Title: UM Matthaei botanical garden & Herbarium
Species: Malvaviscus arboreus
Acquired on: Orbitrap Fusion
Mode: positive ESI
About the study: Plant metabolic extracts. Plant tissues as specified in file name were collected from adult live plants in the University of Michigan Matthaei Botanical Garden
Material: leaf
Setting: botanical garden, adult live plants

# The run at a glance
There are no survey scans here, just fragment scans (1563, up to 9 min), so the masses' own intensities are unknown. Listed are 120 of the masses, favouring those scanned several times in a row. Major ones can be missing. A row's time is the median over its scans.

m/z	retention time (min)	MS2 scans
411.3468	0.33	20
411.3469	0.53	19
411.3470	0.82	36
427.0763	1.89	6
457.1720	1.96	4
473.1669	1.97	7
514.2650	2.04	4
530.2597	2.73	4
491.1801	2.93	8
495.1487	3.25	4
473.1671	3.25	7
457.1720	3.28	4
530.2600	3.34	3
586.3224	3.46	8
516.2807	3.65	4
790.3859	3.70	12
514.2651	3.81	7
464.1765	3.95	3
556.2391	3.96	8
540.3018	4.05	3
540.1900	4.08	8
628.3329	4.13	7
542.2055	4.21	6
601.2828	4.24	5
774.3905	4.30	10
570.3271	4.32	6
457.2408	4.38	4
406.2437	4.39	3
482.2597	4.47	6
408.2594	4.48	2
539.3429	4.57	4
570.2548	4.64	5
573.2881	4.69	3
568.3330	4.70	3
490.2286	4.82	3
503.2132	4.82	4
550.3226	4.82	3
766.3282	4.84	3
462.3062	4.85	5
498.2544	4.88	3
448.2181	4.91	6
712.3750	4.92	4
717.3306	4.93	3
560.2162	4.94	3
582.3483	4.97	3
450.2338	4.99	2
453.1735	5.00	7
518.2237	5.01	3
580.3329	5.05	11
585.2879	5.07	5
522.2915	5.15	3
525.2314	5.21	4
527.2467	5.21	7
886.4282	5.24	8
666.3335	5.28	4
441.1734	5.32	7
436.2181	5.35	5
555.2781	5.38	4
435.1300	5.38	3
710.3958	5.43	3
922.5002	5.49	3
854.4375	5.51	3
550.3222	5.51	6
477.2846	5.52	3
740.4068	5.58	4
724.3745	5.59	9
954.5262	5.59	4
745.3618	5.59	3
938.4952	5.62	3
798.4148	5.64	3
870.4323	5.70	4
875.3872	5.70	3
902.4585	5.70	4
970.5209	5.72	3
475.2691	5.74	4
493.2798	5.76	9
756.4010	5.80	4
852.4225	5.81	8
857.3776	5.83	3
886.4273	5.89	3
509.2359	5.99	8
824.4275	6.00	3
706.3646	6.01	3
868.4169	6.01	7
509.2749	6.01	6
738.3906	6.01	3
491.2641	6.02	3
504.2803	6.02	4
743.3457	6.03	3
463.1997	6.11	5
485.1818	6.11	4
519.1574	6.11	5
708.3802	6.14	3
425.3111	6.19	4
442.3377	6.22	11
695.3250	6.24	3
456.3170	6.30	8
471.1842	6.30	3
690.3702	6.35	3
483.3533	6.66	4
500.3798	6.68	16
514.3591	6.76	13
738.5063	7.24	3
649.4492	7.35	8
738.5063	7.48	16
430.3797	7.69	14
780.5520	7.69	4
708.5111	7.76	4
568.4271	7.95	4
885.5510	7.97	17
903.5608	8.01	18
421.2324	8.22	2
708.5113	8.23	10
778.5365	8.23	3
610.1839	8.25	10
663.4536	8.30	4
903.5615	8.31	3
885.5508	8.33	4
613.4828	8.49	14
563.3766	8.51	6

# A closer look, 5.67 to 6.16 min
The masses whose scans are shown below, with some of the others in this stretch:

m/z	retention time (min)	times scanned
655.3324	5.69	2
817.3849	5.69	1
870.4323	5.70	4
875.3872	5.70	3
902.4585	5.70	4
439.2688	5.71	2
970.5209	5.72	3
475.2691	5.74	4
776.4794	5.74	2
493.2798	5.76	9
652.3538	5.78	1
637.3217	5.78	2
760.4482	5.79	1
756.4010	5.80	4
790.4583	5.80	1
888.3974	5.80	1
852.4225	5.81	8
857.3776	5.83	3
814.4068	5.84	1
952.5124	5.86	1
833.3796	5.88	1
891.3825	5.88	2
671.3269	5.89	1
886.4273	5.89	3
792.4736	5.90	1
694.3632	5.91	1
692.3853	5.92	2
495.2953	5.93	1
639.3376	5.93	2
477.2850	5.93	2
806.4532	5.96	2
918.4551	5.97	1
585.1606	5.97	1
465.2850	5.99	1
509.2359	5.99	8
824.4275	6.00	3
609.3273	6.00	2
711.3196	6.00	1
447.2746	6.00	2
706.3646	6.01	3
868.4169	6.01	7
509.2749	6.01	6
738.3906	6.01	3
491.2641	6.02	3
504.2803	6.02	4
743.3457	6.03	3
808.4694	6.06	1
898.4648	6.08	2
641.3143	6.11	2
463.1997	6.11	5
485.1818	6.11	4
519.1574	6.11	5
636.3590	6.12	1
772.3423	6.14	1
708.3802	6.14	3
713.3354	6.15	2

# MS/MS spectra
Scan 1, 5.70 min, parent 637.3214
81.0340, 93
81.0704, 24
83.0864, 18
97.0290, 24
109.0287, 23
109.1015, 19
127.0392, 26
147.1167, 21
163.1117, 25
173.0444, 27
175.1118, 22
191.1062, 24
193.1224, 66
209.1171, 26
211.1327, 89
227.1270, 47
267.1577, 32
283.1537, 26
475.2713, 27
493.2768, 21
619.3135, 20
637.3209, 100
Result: Best ion formula, uncertain: C33H49O12+. This ion alone may not settle the call.
Assigned peaks:
- 81.0340: C5H5O+
- 81.0704: C6H9+
- 83.0864: C6H11+
- 97.0290: C5H5O2+
- 109.0287: C6H5O2+
- 109.1015: C8H13+
- 127.0392: C6H7O3+
- 147.1167: C11H15+
- 163.1117: C11H15O+
- 173.0444: C7H9O5+
- 175.1118: C12H15O+
- 191.1062: C12H15O2+
- 193.1224: C12H17O2+
- 209.1171: C12H17O3+
- 211.1327: C12H19O3+
- 227.1270: C12H19O4+
- 283.1537: C15H23O5+
- 475.2713: C27H39O7+ (loss of C6H10O5)
- 619.3135: C33H47O11+ (loss of H2O)
- 637.3209: C33H49O12+ precursor

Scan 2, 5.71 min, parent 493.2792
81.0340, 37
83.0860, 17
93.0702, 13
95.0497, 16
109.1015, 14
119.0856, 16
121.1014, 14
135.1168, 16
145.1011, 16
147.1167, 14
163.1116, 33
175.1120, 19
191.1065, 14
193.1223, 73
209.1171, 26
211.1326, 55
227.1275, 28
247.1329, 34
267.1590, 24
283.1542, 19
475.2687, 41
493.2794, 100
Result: Best ion formula, uncertain: C27H41O8+.
Assigned peaks:
- 81.0340: C5H5O+
- 83.0860: C6H11+
- 93.0702: C7H9+
- 95.0497: C6H7O+
- 109.1015: C8H13+
- 119.0856: C9H11+
- 121.1014: C9H13+
- 135.1168: C10H15+
- 145.1011: C11H13+
- 147.1167: C11H15+
- 163.1116: C11H15O+
- 175.1120: C12H15O+
- 191.1065: C12H15O2+
- 193.1223: C12H17O2+
- 209.1171: C12H17O3+
- 211.1326: C12H19O3+
- 227.1275: C12H19O4+
- 247.1329: C15H19O3+
- 267.1590: C15H23O4+
- 283.1542: C15H23O5+
- 475.2687: C27H39O7+ (loss of H2O)
- 493.2794: C27H41O8+ precursor

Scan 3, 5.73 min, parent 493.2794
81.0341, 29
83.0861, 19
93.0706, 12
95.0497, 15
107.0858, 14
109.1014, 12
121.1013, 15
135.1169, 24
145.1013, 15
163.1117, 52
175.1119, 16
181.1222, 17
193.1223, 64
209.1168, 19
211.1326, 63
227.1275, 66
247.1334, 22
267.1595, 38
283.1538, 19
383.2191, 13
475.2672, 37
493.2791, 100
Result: Best ion formula, uncertain: C27H41O8+.
Assigned peaks:
- 81.0341: C5H5O+
- 83.0861: C6H11+
- 93.0706: C7H9+
- 95.0497: C6H7O+
- 107.0858: C8H11+
- 109.1014: C8H13+
- 121.1013: C9H13+
- 135.1169: C10H15+
- 145.1013: C11H13+
- 163.1117: C11H15O+
- 175.1119: C12H15O+
- 181.1222: C11H17O2+
- 193.1223: C12H17O2+
- 209.1168: C12H17O3+
- 211.1326: C12H19O3+
- 227.1275: C12H19O4+
- 247.1334: C15H19O3+
- 267.1595: C15H23O4+
- 283.1538: C15H23O5+
- 475.2672: C27H39O7+ (loss of H2O)
- 493.2791: C27H41O8+ precursor

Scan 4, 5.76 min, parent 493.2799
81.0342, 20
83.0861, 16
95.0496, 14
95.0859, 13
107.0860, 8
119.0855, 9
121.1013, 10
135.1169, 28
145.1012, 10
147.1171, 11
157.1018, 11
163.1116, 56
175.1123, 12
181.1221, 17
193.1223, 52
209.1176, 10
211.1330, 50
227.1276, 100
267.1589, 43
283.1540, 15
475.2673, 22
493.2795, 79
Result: Best ion formula, uncertain: C27H41O8+.
Assigned peaks:
- 81.0342: C5H5O+
- 83.0861: C6H11+
- 95.0496: C6H7O+
- 95.0859: C7H11+
- 107.0860: C8H11+
- 119.0855: C9H11+
- 121.1013: C9H13+
- 135.1169: C10H15+
- 145.1012: C11H13+
- 147.1171: C11H15+
- 157.1018: C12H13+
- 163.1116: C11H15O+
- 175.1123: C12H15O+
- 181.1221: C11H17O2+
- 193.1223: C12H17O2+
- 209.1176: C12H17O3+
- 211.1330: C12H19O3+
- 227.1276: C12H19O4+
- 267.1589: C15H23O4+
- 283.1540: C15H23O5+
- 475.2673: C27H39O7+ (loss of H2O)
- 493.2795: C27H41O8+ precursor

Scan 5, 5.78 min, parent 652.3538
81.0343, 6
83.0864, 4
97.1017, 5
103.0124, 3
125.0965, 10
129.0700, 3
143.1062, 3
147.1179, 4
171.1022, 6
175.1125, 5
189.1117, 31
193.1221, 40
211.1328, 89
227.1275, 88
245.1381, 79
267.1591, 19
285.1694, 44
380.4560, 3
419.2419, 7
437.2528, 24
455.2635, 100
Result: By mass alone: 171.1022 C9H15O3+, 125.0965 C8H13O+, 81.0343 C5H5O+.

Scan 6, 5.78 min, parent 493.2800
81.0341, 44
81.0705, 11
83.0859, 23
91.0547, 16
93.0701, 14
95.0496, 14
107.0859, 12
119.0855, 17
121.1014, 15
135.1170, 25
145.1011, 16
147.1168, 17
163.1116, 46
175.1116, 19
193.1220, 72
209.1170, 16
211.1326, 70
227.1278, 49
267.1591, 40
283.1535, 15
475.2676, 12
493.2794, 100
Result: Best ion formula, uncertain: C27H41O8+.
Assigned peaks:
- 81.0341: C5H5O+
- 81.0705: C6H9+
- 83.0859: C6H11+
- 91.0547: C7H7+
- 93.0701: C7H9+
- 95.0496: C6H7O+
- 107.0859: C8H11+
- 119.0855: C9H11+
- 121.1014: C9H13+
- 135.1170: C10H15+
- 145.1011: C11H13+
- 147.1168: C11H15+
- 163.1116: C11H15O+
- 175.1116: C12H15O+
- 193.1220: C12H17O2+
- 209.1170: C12H17O3+
- 211.1326: C12H19O3+
- 227.1278: C12H19O4+
- 267.1591: C15H23O4+
- 283.1535: C15H23O5+
- 475.2676: C27H39O7+ (loss of H2O)
- 493.2794: C27H41O8+ precursor

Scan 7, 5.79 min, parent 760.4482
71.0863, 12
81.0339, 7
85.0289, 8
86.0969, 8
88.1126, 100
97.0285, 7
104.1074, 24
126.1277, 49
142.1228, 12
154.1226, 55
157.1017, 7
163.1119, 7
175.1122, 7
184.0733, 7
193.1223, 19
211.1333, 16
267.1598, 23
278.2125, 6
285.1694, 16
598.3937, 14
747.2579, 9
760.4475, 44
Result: Best ion formula, uncertain: C38H66NO14+. A better scan would help confirm this.
Assigned peaks:
- 71.0863: C5H11+
- 81.0339: C5H5O+
- 85.0289: C4H5O2+
- 97.0285: C5H5O2+
- 154.1226: C9H16NO+
- 157.1017: C12H13+
- 163.1119: C11H15O+
- 175.1122: C12H15O+
- 193.1223: C12H17O2+
- 211.1333: C12H19O3+
- 267.1598: C15H23O4+
- 278.2125: C17H28NO2+
- 285.1694: C15H25O5+
- 598.3937: C32H56NO9+ (loss of C6H10O5)
- 760.4475: C38H66NO14+ precursor

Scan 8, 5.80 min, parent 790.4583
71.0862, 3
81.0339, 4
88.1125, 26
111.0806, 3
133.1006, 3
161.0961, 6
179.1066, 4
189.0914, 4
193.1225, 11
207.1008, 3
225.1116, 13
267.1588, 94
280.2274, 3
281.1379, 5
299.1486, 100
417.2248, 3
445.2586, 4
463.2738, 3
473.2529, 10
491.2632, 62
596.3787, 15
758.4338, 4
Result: Ion formula C39H68NO15+; adduct and structure open. Likely class: Steroids and steroid derivatives. A better scan would help confirm this.
Assigned peaks:
- 161.0961: C11H13O+
- 179.1066: C11H15O2+
- 189.0914: C12H13O2+
- 193.1225: C12H17O2+
- 225.1116: C12H17O4+
- 267.1588: C15H23O4+
- 281.1379: C15H21O5+
- 299.1486: C15H23O6+
- 596.3787: C32H54NO9+ (loss of C7H14O6)

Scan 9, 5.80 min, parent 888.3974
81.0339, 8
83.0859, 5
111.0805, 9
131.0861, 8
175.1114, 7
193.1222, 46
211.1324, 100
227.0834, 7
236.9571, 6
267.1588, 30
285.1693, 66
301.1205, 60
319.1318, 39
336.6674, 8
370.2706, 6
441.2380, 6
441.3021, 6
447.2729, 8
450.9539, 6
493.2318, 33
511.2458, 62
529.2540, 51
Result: By mass alone: 131.0861 C10H11+, 111.0805 C7H11O+, 83.0859 C6H11+, 81.0339 C5H5O+.

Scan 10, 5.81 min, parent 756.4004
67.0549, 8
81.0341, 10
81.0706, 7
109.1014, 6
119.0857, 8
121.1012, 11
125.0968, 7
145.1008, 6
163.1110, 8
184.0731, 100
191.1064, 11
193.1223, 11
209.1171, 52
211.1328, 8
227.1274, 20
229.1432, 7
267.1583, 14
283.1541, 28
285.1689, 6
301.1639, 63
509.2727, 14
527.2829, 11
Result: By mass alone: 145.1008 C11H13+, 125.0968 C8H13O+, 121.1012 C9H13+, 119.0857 C9H11+, 109.1014 C8H13+, 81.0706 C6H9+, 81.0341 C5H5O+, 67.0549 C5H7+.

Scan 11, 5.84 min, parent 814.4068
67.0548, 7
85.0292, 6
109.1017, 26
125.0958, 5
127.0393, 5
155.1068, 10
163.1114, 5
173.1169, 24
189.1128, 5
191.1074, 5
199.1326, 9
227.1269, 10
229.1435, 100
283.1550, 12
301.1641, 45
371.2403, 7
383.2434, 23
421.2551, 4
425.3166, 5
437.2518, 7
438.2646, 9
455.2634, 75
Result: By mass alone: 155.1068 C9H15O2+, 109.1017 C8H13+, 85.0292 C4H5O2+, 67.0548 C5H7+.

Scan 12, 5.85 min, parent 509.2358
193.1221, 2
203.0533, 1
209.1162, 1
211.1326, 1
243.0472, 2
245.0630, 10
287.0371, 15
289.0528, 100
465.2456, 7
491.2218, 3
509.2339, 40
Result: Ion C24H38NaO10+, likely [M+Na]+ of C24H38O10; structure open.
Assigned peaks:
- 245.0630: C8H14NaO7+
- 287.0371: C9H12NaO9+
- 289.0528: C9H14NaO9+
- 465.2456: C23H38NaO8+ (loss of CO2)
- 509.2339: C24H38NaO10+ precursor

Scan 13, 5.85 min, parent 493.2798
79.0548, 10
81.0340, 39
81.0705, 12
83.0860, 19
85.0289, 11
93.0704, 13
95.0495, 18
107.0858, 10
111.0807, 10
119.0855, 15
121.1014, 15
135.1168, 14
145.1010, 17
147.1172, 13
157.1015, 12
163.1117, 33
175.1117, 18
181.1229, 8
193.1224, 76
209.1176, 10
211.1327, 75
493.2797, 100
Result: Best ion formula, uncertain: C27H41O8+.
Assigned peaks:
- 79.0548: C6H7+
- 81.0340: C5H5O+
- 81.0705: C6H9+
- 83.0860: C6H11+
- 85.0289: C4H5O2+
- 93.0704: C7H9+
- 95.0495: C6H7O+
- 107.0858: C8H11+
- 111.0807: C7H11O+
- 119.0855: C9H11+
- 121.1014: C9H13+
- 135.1168: C10H15+
- 145.1010: C11H13+
- 147.1172: C11H15+
- 157.1015: C12H13+
- 163.1117: C11H15O+
- 175.1117: C12H15O+
- 181.1229: C11H17O2+
- 193.1224: C12H17O2+
- 209.1176: C12H17O3+
- 211.1327: C12H19O3+
- 493.2797: C27H41O8+ precursor

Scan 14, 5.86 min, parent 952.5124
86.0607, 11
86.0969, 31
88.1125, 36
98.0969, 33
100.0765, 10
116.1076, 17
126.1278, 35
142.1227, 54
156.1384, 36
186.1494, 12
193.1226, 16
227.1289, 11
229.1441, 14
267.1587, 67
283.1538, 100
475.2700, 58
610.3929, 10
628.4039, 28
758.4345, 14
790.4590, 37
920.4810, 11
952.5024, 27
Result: Losses from the precursor: C6H10O5 to 790.4590. By mass alone: 142.1227 C8H16NO+, 126.1278 C8H16N+, 116.1076 C6H14NO+, 100.0765 C5H10NO+, 98.0969 C6H12N+, 88.1125 C5H14N+, 86.0969 C5H12N+, 86.0607 C4H8NO+.

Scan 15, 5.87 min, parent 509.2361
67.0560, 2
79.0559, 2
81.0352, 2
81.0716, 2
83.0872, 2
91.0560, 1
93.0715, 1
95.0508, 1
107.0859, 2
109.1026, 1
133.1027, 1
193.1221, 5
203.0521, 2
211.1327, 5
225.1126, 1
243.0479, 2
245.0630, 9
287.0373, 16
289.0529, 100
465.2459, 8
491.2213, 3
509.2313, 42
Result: Ion C24H38NaO10+, likely [M+Na]+ of C24H38O10; structure open.
Assigned peaks:
- 193.1221: C12H17O2+
- 211.1327: C12H19O3+
- 245.0630: C8H14NaO7+
- 287.0373: C9H12NaO9+
- 289.0529: C9H14NaO9+
- 465.2459: C23H38NaO8+ (loss of CO2)
- 509.2313: C24H38NaO10+ precursor

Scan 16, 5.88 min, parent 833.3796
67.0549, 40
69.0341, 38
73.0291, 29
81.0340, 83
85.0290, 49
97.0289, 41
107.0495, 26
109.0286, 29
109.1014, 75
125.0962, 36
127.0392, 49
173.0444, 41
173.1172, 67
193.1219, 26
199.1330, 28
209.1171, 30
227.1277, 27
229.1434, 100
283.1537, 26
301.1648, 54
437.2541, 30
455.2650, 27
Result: By mass alone: 127.0392 C6H7O3+, 125.0962 C8H13O+, 109.1014 C8H13+, 109.0286 C6H5O2+, 107.0495 C7H7O+, 97.0289 C5H5O2+, 85.0290 C4H5O2+, 81.0340 C5H5O+, 73.0291 C3H5O2+, 69.0341 C4H5O+, 67.0549 C5H7+.

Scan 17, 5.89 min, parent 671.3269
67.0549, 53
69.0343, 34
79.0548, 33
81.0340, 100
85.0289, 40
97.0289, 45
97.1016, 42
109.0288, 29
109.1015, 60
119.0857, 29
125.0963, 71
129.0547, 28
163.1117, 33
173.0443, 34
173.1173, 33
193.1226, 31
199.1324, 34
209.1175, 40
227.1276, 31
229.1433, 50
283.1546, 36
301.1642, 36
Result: Best ion formula, uncertain: C33H51O14+.
Assigned peaks:
- 67.0549: C5H7+
- 69.0343: C4H5O+
- 79.0548: C6H7+
- 81.0340: C5H5O+
- 85.0289: C4H5O2+
- 97.0289: C5H5O2+
- 97.1016: C7H13+
- 109.0288: C6H5O2+
- 109.1015: C8H13+
- 119.0857: C9H11+
- 125.0963: C8H13O+
- 129.0547: C6H9O3+
- 163.1117: C11H15O+
- 173.0443: C7H9O5+
- 173.1173: C9H17O3+
- 193.1226: C12H17O2+
- 199.1324: C11H19O3+
- 209.1175: C12H17O3+
- 227.1276: C12H19O4+
- 229.1433: C12H21O4+
- 283.1546: C15H23O5+
- 301.1642: C15H25O6+

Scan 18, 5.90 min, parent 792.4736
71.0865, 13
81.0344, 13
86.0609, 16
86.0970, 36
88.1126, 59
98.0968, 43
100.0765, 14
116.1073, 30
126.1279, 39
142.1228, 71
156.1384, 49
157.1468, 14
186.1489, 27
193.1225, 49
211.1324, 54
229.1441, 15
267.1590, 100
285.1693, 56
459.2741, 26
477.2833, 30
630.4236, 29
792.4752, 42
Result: Losses from the precursor: C6H10O5 to 630.4236. By mass alone: 156.1384 C9H18NO+, 142.1228 C8H16NO+, 126.1279 C8H16N+, 116.1073 C6H14NO+, 100.0765 C5H10NO+, 98.0968 C6H12N+, 88.1126 C5H14N+, 86.0970 C5H12N+, 86.0609 C4H8NO+, 81.0344 C5H5O+.

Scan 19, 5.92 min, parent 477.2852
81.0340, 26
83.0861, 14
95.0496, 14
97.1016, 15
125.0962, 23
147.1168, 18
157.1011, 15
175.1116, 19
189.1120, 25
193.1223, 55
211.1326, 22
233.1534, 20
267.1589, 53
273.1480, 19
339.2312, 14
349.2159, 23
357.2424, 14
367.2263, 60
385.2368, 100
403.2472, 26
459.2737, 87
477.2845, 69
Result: Ion formula C27H41O7+; adduct and structure open.
Assigned peaks:
- 81.0340: C5H5O+
- 83.0861: C6H11+
- 95.0496: C6H7O+
- 97.1016: C7H13+
- 125.0962: C8H13O+
- 147.1168: C11H15+
- 157.1011: C12H13+
- 175.1116: C12H15O+
- 189.1120: C9H17O4+
- 193.1223: C12H17O2+
- 211.1326: C12H19O3+
- 233.1534: C15H21O2+
- 267.1589: C15H23O4+
- 273.1480: C17H21O3+
- 339.2312: C23H31O2+ (loss of C4H10O5)
- 349.2159: C24H29O2+
- 357.2424: C23H33O3+ (loss of C4H8O4)
- 367.2263: C24H31O3+
- 385.2368: C24H33O4+ (loss of C3H8O3)
- 403.2472: C24H35O5+ (loss of C3H6O2)
- 459.2737: C27H39O6+ (loss of H2O)
- 477.2845: C27H41O7+ precursor

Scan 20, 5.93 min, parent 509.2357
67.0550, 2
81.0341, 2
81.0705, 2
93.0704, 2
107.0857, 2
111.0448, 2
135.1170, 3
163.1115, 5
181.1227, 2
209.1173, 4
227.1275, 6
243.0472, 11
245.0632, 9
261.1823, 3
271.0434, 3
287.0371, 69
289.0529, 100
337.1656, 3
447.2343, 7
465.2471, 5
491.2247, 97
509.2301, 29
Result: Ion C24H38NaO10+, likely [M+Na]+ of C24H38O10; structure open.
Assigned peaks:
- 163.1115: C11H15O+
- 209.1173: C12H17O3+
- 227.1275: C12H19O4+
- 243.0472: C8H12NaO7+
- 245.0632: C8H14NaO7+
- 287.0371: C9H12NaO9+
- 289.0529: C9H14NaO9+
- 447.2343: C23H36NaO7+ (loss of CH2O3)
- 465.2471: C23H38NaO8+ (loss of CO2)
- 491.2247: C24H36NaO9+ (loss of H2O)
- 509.2301: C24H38NaO10+ precursor

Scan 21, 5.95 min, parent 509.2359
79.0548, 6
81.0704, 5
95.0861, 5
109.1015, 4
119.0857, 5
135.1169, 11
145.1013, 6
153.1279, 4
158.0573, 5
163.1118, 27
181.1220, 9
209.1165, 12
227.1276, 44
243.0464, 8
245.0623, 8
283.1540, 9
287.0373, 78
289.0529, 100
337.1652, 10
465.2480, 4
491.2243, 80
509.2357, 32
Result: Ion C24H38NaO10+, likely [M+Na]+ of C24H38O10; structure open.
Assigned peaks:
- 79.0548: C6H7+
- 81.0704: C6H9+
- 95.0861: C7H11+
- 109.1015: C8H13+
- 119.0857: C9H11+
- 135.1169: C10H15+
- 145.1013: C11H13+
- 153.1279: C10H17O+
- 163.1118: C11H15O+
- 181.1220: C11H17O2+
- 209.1165: C12H17O3+
- 227.1276: C12H19O4+
- 245.0623: C8H14NaO7+
- 283.1540: C15H23O5+
- 287.0373: C9H12NaO9+
- 289.0529: C9H14NaO9+
- 337.1652: C18H25O6+ (loss of C6H13NaO4)
- 465.2480: C23H38NaO8+ (loss of CO2)
- 491.2243: C24H36NaO9+ (loss of H2O)
- 509.2357: C24H38NaO10+ precursor

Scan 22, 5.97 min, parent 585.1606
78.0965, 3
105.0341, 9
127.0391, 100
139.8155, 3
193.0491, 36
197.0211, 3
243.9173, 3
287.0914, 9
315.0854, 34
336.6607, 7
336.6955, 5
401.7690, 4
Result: Ranked ion formulas (unconfirmed): C29H29O13+, score 0.75. The first would be C29H28O13 as [M+H]+. Under C29H29O13+: assigned product ions: 315.0854 C17H15O6+, 287.0914 C16H15O5+, 193.0491 C10H9O4+, 127.0391 C6H7O3+, 105.0341 C7H5O+.

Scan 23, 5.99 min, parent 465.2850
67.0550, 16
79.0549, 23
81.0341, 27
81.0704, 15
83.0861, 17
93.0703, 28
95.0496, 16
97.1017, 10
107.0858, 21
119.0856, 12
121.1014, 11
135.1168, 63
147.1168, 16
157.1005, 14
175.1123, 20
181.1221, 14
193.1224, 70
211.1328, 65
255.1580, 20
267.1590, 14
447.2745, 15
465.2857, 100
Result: Best ion formula, uncertain: C26H41O7+.
Assigned peaks:
- 67.0550: C5H7+
- 79.0549: C6H7+
- 81.0341: C5H5O+
- 81.0704: C6H9+
- 83.0861: C6H11+
- 93.0703: C7H9+
- 95.0496: C6H7O+
- 97.1017: C7H13+
- 107.0858: C8H11+
- 119.0856: C9H11+
- 121.1014: C9H13+
- 135.1168: C10H15+
- 147.1168: C11H15+
- 157.1005: C12H13+
- 175.1123: C12H15O+
- 181.1221: C11H17O2+
- 193.1224: C12H17O2+
- 211.1328: C12H19O3+
- 255.1580: C14H23O4+
- 267.1590: C15H23O4+ (loss of C11H18O3)
- 447.2745: C26H39O6+ (loss of H2O)
- 465.2857: C26H41O7+ precursor

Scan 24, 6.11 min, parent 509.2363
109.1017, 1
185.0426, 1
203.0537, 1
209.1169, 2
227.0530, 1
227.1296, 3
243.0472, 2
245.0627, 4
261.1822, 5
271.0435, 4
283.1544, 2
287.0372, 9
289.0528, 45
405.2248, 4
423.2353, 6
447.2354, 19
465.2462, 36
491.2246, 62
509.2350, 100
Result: Ion C24H38NaO10+, likely [M+Na]+ of C24H38O10; structure open.
Assigned peaks:
- 243.0472: C8H12NaO7+
- 245.0627: C8H14NaO7+
- 261.1822: C15H26NaO2+
- 271.0435: C9H12NaO8+
- 287.0372: C9H12NaO9+
- 289.0528: C9H14NaO9+
- 405.2248: C21H34NaO6+ (loss of C3H4O4)
- 423.2353: C21H36NaO7+ (loss of C3H2O3)
- 447.2354: C23H36NaO7+ (loss of CH2O3)
- 465.2462: C23H38NaO8+ (loss of CO2)
- 491.2246: C24H36NaO9+ (loss of H2O)
- 509.2350: C24H38NaO10+ precursor

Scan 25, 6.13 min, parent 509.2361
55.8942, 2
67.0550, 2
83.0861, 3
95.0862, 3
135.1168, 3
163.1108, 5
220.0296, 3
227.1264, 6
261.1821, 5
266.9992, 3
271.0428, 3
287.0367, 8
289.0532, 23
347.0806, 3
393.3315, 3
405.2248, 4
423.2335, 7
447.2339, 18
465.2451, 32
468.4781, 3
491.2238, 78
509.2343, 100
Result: Ion C24H38NaO10+, likely [M+Na]+ of C24H38O10; structure open.
Assigned peaks:
- 95.0862: C7H11+
- 135.1168: C10H15+
- 227.1264: C10H20NaO4+
- 261.1821: C15H26NaO2+
- 271.0428: C9H12NaO8+
- 287.0367: C9H12NaO9+
- 289.0532: C9H14NaO9+
- 405.2248: C21H34NaO6+ (loss of C3H4O4)
- 447.2339: C23H36NaO7+ (loss of CH2O3)
- 465.2451: C23H38NaO8+ (loss of CO2)
- 491.2238: C24H36NaO9+ (loss of H2O)
- 509.2343: C24H38NaO10+ precursor

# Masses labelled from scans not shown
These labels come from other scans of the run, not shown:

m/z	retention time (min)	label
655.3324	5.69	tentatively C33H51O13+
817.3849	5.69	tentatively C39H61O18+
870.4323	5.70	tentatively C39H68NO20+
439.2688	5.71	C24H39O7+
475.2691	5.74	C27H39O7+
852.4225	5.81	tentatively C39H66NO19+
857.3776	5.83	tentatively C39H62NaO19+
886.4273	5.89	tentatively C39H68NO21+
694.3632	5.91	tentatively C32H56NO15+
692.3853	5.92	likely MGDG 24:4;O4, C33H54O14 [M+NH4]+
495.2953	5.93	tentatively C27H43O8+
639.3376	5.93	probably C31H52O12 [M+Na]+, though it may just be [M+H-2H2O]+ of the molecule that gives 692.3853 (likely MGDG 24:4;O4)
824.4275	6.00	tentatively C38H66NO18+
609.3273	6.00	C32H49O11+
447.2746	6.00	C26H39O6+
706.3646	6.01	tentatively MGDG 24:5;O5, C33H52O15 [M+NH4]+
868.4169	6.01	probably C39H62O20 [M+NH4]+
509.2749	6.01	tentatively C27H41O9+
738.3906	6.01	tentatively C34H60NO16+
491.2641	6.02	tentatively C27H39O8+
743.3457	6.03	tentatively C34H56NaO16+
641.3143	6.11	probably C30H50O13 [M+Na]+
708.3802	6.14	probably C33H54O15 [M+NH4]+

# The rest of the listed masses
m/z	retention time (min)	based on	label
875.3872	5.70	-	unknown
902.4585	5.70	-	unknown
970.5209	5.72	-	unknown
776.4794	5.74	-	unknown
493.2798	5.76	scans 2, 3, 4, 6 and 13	tentatively C27H41O8+
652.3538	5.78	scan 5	unknown
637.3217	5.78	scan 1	tentatively C33H49O12+
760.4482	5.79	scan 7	tentatively C38H66NO14+
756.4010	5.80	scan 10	unknown
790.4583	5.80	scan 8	probably C39H68NO15+
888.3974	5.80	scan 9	unknown
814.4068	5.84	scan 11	unknown
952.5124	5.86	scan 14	unknown
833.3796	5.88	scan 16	unknown
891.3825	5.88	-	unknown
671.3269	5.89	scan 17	tentatively C33H51O14+
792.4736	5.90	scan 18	unknown
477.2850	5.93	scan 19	C27H41O7+
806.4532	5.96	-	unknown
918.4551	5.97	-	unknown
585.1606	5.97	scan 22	unknown
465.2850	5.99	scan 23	tentatively C26H41O7+
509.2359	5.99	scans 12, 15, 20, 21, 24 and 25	probably C24H38O10 [M+Na]+
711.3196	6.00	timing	probably [M+Na]+ of the molecule that gives 706.3646 (tentatively MGDG 24:5;O5)
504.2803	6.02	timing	probably [M+NH4]+ of the molecule that gives 509.2359 (C24H38O10)
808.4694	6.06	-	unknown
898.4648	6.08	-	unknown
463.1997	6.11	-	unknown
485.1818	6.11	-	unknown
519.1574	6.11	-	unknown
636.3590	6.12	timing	probably [M+NH4]+ of the molecule that gives 641.3143 (C30H50O13)
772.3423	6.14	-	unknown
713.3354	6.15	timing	probably [M+Na]+ of the molecule that gives 708.3802 (C33H54O15)

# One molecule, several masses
- At 5.99 min, 2 masses probably come from one molecule, C24H38O10: 509.2359 [M+Na]+ and 504.2803 [M+NH4]+.
- At 6.01 min, 2 masses probably come from one molecule, tentatively MGDG 24:5;O5 (C33H52O15): 706.3646 [M+NH4]+ and 711.3196 [M+Na]+.
- At 6.11 min, 2 masses probably come from one molecule, C30H50O13: 641.3143 [M+Na]+ and 636.3590 [M+NH4]+.
- At 6.14 min, 2 masses probably come from one molecule, C33H54O15: 708.3802 [M+NH4]+ and 713.3354 [M+Na]+.